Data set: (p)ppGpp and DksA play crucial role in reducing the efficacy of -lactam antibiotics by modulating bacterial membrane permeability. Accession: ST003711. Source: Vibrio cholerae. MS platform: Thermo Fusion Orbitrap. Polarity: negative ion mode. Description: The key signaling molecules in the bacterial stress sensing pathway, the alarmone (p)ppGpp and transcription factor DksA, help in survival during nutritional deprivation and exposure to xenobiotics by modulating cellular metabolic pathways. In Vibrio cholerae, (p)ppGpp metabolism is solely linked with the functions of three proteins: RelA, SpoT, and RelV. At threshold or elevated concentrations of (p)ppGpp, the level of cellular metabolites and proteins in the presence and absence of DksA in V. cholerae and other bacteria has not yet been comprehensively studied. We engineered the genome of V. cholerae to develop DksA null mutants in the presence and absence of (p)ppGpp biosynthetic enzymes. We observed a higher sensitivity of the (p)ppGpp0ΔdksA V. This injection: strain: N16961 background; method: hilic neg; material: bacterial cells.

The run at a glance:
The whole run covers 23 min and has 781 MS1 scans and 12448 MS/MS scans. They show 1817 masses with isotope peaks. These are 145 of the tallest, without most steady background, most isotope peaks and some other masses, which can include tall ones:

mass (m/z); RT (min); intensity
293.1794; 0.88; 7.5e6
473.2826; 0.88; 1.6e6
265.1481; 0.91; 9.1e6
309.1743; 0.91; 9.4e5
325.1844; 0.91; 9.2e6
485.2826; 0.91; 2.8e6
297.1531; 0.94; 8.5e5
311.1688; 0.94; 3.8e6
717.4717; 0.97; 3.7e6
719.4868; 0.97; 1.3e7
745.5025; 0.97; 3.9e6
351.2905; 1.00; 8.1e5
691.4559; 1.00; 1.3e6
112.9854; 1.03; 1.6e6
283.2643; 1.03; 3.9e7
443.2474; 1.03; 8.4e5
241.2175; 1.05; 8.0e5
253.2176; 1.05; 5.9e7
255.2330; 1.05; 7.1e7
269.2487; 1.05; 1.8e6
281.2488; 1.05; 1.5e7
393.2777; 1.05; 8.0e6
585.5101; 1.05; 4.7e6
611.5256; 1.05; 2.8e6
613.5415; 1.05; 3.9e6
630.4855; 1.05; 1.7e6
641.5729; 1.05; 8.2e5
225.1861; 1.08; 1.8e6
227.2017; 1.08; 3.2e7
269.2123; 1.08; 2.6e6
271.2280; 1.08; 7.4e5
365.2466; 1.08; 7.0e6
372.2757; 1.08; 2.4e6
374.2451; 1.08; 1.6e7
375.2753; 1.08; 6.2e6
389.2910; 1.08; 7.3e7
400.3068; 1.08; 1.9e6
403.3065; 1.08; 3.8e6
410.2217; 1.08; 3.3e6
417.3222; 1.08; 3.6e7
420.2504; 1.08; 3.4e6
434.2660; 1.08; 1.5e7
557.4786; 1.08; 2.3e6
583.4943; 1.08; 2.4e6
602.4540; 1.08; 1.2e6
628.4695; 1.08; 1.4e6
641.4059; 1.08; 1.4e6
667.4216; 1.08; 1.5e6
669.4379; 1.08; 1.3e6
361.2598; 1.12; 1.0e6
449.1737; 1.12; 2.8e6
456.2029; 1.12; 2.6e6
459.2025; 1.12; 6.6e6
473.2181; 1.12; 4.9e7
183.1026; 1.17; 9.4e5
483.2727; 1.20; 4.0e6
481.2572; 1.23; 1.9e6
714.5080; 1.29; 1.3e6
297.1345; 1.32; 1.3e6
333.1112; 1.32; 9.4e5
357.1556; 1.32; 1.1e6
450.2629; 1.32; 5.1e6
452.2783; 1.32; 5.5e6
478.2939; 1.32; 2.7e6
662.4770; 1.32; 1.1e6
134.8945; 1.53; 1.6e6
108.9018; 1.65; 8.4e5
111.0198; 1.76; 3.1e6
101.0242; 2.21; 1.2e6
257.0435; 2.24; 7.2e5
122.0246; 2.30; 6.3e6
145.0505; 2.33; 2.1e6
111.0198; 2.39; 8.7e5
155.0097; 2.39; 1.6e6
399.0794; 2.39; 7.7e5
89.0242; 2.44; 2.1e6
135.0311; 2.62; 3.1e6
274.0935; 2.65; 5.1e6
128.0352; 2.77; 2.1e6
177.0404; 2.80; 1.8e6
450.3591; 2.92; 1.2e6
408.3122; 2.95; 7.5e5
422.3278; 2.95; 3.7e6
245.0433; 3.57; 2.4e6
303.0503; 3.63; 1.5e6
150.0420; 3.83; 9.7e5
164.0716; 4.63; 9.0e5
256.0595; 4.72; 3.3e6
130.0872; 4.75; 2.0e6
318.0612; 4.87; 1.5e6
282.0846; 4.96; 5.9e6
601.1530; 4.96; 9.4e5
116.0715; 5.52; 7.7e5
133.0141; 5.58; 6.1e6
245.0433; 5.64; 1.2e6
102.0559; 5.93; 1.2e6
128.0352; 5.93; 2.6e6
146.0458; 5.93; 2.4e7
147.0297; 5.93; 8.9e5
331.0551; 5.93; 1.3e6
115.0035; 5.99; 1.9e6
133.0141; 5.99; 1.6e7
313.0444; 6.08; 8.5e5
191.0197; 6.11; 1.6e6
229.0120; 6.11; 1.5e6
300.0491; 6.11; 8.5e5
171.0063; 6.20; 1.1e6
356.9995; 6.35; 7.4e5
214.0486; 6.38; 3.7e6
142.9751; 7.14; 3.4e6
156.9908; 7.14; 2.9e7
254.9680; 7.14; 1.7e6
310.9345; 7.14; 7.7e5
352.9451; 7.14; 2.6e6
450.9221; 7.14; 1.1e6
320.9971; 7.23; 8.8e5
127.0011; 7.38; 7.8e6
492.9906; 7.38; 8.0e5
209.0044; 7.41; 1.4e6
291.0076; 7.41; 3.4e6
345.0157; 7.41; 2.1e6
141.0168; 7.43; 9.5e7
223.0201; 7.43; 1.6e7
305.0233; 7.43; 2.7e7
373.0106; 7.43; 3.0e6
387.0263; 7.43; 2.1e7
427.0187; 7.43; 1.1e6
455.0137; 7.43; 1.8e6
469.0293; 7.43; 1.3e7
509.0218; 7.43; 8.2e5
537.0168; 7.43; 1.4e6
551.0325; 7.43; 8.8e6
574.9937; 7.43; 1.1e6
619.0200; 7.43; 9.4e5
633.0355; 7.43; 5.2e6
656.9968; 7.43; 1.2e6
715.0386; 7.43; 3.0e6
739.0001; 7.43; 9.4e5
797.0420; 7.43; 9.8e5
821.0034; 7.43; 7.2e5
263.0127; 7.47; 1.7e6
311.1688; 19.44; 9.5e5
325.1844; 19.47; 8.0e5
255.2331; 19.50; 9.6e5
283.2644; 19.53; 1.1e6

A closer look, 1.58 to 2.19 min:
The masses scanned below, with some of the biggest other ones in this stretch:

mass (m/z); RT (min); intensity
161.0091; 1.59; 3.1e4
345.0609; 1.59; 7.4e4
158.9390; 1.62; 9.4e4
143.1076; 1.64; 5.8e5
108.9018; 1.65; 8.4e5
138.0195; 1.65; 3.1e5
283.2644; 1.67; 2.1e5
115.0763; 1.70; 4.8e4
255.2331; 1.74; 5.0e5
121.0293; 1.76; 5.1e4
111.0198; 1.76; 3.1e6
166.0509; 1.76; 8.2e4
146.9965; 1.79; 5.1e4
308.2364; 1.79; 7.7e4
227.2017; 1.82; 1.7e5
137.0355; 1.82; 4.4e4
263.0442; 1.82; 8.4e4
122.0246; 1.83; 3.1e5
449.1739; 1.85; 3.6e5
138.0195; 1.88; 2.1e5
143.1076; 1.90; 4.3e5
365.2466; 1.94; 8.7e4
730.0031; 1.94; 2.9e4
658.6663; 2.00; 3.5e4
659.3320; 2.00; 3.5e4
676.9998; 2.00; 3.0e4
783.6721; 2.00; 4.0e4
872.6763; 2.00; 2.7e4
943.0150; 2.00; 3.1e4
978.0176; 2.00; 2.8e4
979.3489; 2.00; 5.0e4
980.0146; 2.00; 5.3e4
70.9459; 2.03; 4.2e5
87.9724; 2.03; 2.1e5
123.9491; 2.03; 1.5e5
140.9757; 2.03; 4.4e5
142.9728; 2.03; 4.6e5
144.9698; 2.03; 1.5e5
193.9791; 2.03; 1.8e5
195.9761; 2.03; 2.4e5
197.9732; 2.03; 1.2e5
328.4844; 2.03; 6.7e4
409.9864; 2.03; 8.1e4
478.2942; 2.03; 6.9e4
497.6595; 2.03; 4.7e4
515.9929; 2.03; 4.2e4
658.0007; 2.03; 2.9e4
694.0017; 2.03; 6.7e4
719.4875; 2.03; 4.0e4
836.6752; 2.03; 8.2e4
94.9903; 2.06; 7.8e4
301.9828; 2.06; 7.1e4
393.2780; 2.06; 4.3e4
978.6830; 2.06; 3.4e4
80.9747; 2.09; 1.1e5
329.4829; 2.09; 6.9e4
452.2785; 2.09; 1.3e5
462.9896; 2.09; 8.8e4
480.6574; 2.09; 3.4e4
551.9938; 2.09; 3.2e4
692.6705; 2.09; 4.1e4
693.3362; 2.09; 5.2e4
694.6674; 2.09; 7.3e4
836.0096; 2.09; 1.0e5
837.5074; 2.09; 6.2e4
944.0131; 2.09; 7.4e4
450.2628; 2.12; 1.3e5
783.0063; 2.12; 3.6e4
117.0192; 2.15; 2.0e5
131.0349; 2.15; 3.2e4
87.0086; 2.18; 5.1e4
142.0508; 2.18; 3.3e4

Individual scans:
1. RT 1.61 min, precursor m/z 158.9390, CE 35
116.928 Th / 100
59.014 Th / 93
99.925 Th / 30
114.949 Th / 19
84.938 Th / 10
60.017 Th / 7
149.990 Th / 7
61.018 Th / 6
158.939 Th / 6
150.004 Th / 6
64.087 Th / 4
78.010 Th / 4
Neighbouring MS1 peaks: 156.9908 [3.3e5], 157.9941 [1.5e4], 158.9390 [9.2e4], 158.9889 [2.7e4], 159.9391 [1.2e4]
Likely inorganic or metal-containing ion. This scan alone may not settle the call. (p = 0.78)

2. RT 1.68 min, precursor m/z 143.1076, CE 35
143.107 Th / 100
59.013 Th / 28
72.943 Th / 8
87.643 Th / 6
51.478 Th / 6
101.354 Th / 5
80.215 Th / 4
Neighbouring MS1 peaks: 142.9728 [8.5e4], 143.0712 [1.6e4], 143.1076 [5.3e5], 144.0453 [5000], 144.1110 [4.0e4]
Ion formula C8H15O2-; adduct and structure open. This scan alone may not settle the call.

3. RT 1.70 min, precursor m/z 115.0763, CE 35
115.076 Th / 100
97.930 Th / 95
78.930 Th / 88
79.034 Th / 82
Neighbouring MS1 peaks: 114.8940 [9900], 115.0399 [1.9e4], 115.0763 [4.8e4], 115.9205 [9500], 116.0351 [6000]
Best ion formula, uncertain: C6H11O2-. This scan alone may not settle the call. Much of the strong signal is not assigned to this ion.

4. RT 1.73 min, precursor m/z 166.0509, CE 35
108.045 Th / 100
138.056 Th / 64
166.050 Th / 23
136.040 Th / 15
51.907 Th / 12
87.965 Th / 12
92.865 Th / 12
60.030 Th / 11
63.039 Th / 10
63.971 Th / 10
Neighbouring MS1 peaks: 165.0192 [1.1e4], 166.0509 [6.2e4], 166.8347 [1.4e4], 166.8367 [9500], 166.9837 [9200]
Tentatively Pyridoxal, Cc1ncc(CO)c(C=O)c1O (C8H9NO3, [M-H]-). (p = 0.50).
Assigned peaks: 108.045 C6H6NO- (C2H2O2 lost) | 136.040 C7H6NO2- (CH2O lost) | 138.056 C7H8NO2- (CO lost) | 166.050 precursor
Chance of each structure for C8H9NO3 [M-H]-: Pyridoxal, Cc1ncc(CO)c(C=O)c1O (50%) | 3-hydroxy-5-(hydroxymethyl)-4-methylpyridine-2-carbaldehyde, Cc1c(CO)cnc(C=O)c1O (4%) | none of these (46%)

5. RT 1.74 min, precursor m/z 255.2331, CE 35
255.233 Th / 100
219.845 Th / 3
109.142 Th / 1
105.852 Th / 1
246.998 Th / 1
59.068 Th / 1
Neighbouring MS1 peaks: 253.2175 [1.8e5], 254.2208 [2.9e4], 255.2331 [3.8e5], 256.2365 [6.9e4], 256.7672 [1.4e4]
Best ion formula, uncertain: C16H31O2-. This scan alone may not settle the call.

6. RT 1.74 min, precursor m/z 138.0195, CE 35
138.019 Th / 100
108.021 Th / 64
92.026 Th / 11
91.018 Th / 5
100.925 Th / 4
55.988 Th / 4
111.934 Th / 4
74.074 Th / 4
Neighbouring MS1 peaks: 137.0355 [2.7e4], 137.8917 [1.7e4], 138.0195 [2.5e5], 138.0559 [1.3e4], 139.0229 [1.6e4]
Ion C6H4NO3-, likely [M-H]- of C6H5NO3; structure open.

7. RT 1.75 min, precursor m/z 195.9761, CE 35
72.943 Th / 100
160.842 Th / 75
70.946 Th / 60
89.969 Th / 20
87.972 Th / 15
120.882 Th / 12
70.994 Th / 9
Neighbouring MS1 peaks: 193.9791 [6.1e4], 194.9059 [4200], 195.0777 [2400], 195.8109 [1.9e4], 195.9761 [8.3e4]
Likely inorganic or metal-containing ion. (p = 0.80)

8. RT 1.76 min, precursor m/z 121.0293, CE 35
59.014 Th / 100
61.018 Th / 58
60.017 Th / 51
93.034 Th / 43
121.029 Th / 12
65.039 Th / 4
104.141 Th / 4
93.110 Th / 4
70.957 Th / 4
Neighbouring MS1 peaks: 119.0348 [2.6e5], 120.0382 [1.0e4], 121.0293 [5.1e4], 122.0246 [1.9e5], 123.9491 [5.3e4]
Ion C7H5O2-, likely [M-H]- of C7H6O2; structure open.

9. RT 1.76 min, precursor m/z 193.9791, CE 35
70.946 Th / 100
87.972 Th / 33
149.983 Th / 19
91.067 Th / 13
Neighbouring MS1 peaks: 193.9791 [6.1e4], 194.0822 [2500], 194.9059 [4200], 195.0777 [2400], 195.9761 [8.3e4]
Likely inorganic or metal-containing ion. (p = 0.65)

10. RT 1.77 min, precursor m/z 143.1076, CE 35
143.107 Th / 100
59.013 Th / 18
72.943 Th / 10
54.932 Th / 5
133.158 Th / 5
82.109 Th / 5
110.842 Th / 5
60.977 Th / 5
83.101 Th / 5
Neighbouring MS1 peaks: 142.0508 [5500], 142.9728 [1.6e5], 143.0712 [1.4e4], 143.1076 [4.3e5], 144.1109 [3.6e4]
Ion formula C8H15O2-; adduct and structure open.

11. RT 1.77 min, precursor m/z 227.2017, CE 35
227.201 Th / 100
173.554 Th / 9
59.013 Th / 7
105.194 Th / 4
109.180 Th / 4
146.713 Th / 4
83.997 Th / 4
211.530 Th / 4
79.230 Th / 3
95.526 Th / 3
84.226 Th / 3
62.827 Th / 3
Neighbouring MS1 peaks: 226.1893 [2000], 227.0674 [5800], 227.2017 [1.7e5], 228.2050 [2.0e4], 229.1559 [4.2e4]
Ion formula C14H27O2-; adduct and structure open. This scan alone may not settle the call.

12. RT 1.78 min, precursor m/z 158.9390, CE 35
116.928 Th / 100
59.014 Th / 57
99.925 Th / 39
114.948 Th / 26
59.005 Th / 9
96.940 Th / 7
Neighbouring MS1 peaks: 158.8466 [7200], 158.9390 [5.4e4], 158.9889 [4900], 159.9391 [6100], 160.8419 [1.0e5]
Likely inorganic or metal-containing ion. (p = 0.80)

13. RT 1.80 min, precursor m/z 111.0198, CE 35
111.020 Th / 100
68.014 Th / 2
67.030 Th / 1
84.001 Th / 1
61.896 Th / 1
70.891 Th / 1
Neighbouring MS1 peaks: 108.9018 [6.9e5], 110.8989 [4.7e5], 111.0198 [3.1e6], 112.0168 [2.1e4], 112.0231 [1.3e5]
Best ion formula, uncertain: C4H3N2O2-. (p = 0.89).
Assigned peaks: 67.030 C3H3N2- (CO2 lost) | 68.014 C3H2NO- (HNCO lost) | 111.020 precursor
Chance of each structure for C4H4N2O2 [M-H]-: Uracil, O=c1cc[nH]c(=O)[nH]1 (26%) | none of these (74%)

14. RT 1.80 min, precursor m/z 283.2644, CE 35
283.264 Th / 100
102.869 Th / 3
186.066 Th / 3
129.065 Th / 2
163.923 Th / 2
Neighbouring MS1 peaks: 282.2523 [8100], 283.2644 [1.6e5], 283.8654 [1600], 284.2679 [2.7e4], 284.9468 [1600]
Best ion formula, uncertain: C18H35O2-.

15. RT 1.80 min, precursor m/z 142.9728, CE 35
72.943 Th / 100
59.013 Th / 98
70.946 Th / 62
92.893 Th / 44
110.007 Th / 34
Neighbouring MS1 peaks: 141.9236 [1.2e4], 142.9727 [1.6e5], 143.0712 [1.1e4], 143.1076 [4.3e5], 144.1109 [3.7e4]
Likely inorganic or metal-containing ion. (p = 0.65) The spectrum may be mixed.

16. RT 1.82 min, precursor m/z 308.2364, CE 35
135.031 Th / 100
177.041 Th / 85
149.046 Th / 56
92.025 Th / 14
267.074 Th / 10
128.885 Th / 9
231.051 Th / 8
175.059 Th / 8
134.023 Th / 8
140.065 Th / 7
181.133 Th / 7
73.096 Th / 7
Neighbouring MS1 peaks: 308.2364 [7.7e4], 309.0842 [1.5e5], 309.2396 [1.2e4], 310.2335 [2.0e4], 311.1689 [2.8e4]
Unknown.

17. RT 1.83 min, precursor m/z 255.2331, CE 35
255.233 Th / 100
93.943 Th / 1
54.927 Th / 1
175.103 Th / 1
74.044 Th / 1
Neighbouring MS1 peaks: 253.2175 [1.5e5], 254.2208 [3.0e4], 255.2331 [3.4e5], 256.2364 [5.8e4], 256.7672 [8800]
Best ion formula, uncertain: C16H31O2-.

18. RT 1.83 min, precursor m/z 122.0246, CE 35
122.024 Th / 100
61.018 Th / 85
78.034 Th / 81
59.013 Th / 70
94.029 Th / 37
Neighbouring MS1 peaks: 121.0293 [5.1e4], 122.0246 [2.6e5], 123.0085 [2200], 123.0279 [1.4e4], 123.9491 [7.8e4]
Ion formula C6H4NO2-; adduct and structure open.

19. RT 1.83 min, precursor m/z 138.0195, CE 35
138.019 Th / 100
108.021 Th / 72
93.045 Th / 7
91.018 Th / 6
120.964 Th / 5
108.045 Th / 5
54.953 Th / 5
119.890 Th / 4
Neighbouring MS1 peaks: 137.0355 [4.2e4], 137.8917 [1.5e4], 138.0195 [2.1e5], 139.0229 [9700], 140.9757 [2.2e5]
Ion formula C6H4NO3-; adduct and structure open. This scan alone may not settle the call.

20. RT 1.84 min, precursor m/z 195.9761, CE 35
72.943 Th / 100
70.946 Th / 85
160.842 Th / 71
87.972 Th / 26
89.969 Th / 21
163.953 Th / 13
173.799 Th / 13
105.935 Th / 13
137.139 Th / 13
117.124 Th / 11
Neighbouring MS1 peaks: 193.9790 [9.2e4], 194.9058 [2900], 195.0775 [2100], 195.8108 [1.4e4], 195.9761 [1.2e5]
Likely inorganic or metal-containing ion. (p = 0.80)

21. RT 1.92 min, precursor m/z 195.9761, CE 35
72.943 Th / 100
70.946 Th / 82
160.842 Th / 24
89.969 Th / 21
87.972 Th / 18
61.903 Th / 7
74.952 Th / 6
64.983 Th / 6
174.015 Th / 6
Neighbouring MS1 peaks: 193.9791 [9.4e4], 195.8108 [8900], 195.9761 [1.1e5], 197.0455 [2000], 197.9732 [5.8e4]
Likely inorganic or metal-containing ion. (p = 0.80)

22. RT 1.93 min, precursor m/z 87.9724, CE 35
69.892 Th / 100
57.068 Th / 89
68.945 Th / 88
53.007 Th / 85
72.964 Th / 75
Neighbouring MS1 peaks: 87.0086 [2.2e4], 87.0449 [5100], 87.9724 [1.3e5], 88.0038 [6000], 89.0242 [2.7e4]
Likely inorganic or metal-containing ion. (p = 0.65)

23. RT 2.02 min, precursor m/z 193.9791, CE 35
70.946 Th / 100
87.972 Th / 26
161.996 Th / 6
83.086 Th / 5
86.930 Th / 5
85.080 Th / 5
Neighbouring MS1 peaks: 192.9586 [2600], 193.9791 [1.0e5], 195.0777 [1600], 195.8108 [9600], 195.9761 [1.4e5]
Likely inorganic or metal-containing ion. (p = 0.65)

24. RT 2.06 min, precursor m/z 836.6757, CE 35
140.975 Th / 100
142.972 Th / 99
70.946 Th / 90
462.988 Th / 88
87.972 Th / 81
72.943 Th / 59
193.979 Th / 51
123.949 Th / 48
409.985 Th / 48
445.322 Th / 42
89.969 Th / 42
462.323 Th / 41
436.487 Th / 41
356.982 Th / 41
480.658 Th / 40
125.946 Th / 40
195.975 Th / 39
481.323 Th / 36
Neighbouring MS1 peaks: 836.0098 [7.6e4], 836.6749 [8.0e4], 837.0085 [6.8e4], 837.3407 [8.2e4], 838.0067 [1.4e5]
Likely multiply charged ion. This ion alone may not settle the call. (p = 0.90) The spectrum may be mixed.

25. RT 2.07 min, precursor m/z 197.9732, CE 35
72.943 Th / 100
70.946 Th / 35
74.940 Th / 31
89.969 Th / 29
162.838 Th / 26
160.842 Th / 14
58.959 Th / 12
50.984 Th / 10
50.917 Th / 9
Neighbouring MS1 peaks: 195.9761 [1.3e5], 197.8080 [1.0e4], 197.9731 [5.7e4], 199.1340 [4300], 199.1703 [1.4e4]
Likely inorganic or metal-containing ion. (p = 0.80)

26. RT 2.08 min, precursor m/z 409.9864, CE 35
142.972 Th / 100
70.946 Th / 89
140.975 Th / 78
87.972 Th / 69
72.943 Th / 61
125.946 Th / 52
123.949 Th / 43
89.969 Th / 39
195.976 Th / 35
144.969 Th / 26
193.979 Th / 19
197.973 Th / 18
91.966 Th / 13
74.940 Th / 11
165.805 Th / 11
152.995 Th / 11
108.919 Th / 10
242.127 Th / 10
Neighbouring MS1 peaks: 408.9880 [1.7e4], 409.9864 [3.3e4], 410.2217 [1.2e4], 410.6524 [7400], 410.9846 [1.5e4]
Likely inorganic or metal-containing ion. (p = 0.80)

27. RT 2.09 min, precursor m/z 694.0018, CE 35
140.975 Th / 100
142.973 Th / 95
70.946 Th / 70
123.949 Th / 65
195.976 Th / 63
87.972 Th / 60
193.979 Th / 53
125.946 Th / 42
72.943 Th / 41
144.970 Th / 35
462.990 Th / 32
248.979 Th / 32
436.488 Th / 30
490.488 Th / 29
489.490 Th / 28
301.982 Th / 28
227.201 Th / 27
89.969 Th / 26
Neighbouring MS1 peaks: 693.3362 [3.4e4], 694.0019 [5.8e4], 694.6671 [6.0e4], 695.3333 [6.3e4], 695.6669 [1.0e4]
Likely inorganic or metal-containing ion. (p = 0.80) The spectrum may be mixed.

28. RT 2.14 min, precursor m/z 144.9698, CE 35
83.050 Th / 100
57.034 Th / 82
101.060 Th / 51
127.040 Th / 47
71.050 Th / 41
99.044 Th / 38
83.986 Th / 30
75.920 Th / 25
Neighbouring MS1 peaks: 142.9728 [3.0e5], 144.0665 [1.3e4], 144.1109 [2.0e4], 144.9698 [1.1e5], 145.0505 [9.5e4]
Likely inorganic or metal-containing ion. This scan alone may not settle the call. (p = 0.77) The spectrum may be mixed.

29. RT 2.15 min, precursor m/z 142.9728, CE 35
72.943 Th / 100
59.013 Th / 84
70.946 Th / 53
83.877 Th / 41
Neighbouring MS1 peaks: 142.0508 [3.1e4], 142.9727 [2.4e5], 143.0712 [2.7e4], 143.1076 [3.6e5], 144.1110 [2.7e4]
Likely inorganic or metal-containing ion. This scan alone may not settle the call. (p = 0.77) The spectrum may be mixed.

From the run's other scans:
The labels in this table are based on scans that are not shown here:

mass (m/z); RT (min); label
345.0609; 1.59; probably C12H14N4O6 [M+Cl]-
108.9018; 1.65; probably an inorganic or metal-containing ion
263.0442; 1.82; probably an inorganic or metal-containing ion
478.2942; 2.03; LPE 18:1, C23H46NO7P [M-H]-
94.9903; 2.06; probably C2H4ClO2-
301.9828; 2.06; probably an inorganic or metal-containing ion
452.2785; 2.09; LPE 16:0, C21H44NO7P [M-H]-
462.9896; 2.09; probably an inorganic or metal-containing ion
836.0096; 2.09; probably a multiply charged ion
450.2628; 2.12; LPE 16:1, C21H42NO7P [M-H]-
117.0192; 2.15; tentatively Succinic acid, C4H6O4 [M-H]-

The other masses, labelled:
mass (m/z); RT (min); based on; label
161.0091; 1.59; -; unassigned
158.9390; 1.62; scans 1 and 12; probably an inorganic or metal-containing ion
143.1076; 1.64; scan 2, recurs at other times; probably C8H15O2- (perhaps background, or a peak's tail)
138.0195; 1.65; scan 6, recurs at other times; probably C6H5NO3 [M-H]- (perhaps background, or a peak's tail)
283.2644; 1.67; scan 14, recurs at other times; tentatively C18H35O2- (perhaps background, or a peak's tail)
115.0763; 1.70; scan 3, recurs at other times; tentatively C6H11O2- (the spectrum may be mixed) (perhaps background, or a peak's tail)
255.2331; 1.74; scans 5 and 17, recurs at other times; tentatively C16H31O2- (perhaps background, or a peak's tail)
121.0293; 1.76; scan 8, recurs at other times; probably C7H6O2 [M-H]- (perhaps background, or a peak's tail)
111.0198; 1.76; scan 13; tentatively C4H3N2O2-
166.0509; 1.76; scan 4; tentatively Pyridoxal, C8H9NO3 [M-H]-
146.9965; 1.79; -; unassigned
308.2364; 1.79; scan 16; unassigned
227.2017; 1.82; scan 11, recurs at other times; probably C14H27O2- (perhaps background, or a peak's tail)
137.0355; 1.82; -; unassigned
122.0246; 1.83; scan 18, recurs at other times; probably C6H4NO2- (perhaps background, or a peak's tail)
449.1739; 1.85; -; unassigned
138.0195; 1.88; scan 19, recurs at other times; probably C6H4NO3- (perhaps background, or a peak's tail)
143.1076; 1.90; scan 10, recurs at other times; probably C8H15O2- (perhaps background, or a peak's tail)
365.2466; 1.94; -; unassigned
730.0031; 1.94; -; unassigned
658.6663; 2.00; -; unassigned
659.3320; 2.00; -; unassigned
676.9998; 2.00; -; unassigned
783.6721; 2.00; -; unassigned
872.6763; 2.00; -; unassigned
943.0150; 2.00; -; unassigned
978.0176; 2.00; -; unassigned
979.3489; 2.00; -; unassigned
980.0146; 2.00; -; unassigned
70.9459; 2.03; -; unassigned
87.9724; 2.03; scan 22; probably an inorganic or metal-containing ion
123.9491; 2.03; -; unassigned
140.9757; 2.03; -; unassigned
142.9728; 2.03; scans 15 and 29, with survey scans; probably an isotope peak of 140.9757
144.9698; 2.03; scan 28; probably an inorganic or metal-containing ion
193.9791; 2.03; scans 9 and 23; probably an inorganic or metal-containing ion
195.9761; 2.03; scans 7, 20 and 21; probably an inorganic or metal-containing ion
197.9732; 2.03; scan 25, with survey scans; probably an isotope peak of 195.9761
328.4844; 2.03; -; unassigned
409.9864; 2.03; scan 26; probably an inorganic or metal-containing ion
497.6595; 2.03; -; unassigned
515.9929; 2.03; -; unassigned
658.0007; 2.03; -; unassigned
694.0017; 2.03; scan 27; probably an inorganic or metal-containing ion
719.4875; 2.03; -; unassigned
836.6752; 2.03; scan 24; probably a multiply charged ion
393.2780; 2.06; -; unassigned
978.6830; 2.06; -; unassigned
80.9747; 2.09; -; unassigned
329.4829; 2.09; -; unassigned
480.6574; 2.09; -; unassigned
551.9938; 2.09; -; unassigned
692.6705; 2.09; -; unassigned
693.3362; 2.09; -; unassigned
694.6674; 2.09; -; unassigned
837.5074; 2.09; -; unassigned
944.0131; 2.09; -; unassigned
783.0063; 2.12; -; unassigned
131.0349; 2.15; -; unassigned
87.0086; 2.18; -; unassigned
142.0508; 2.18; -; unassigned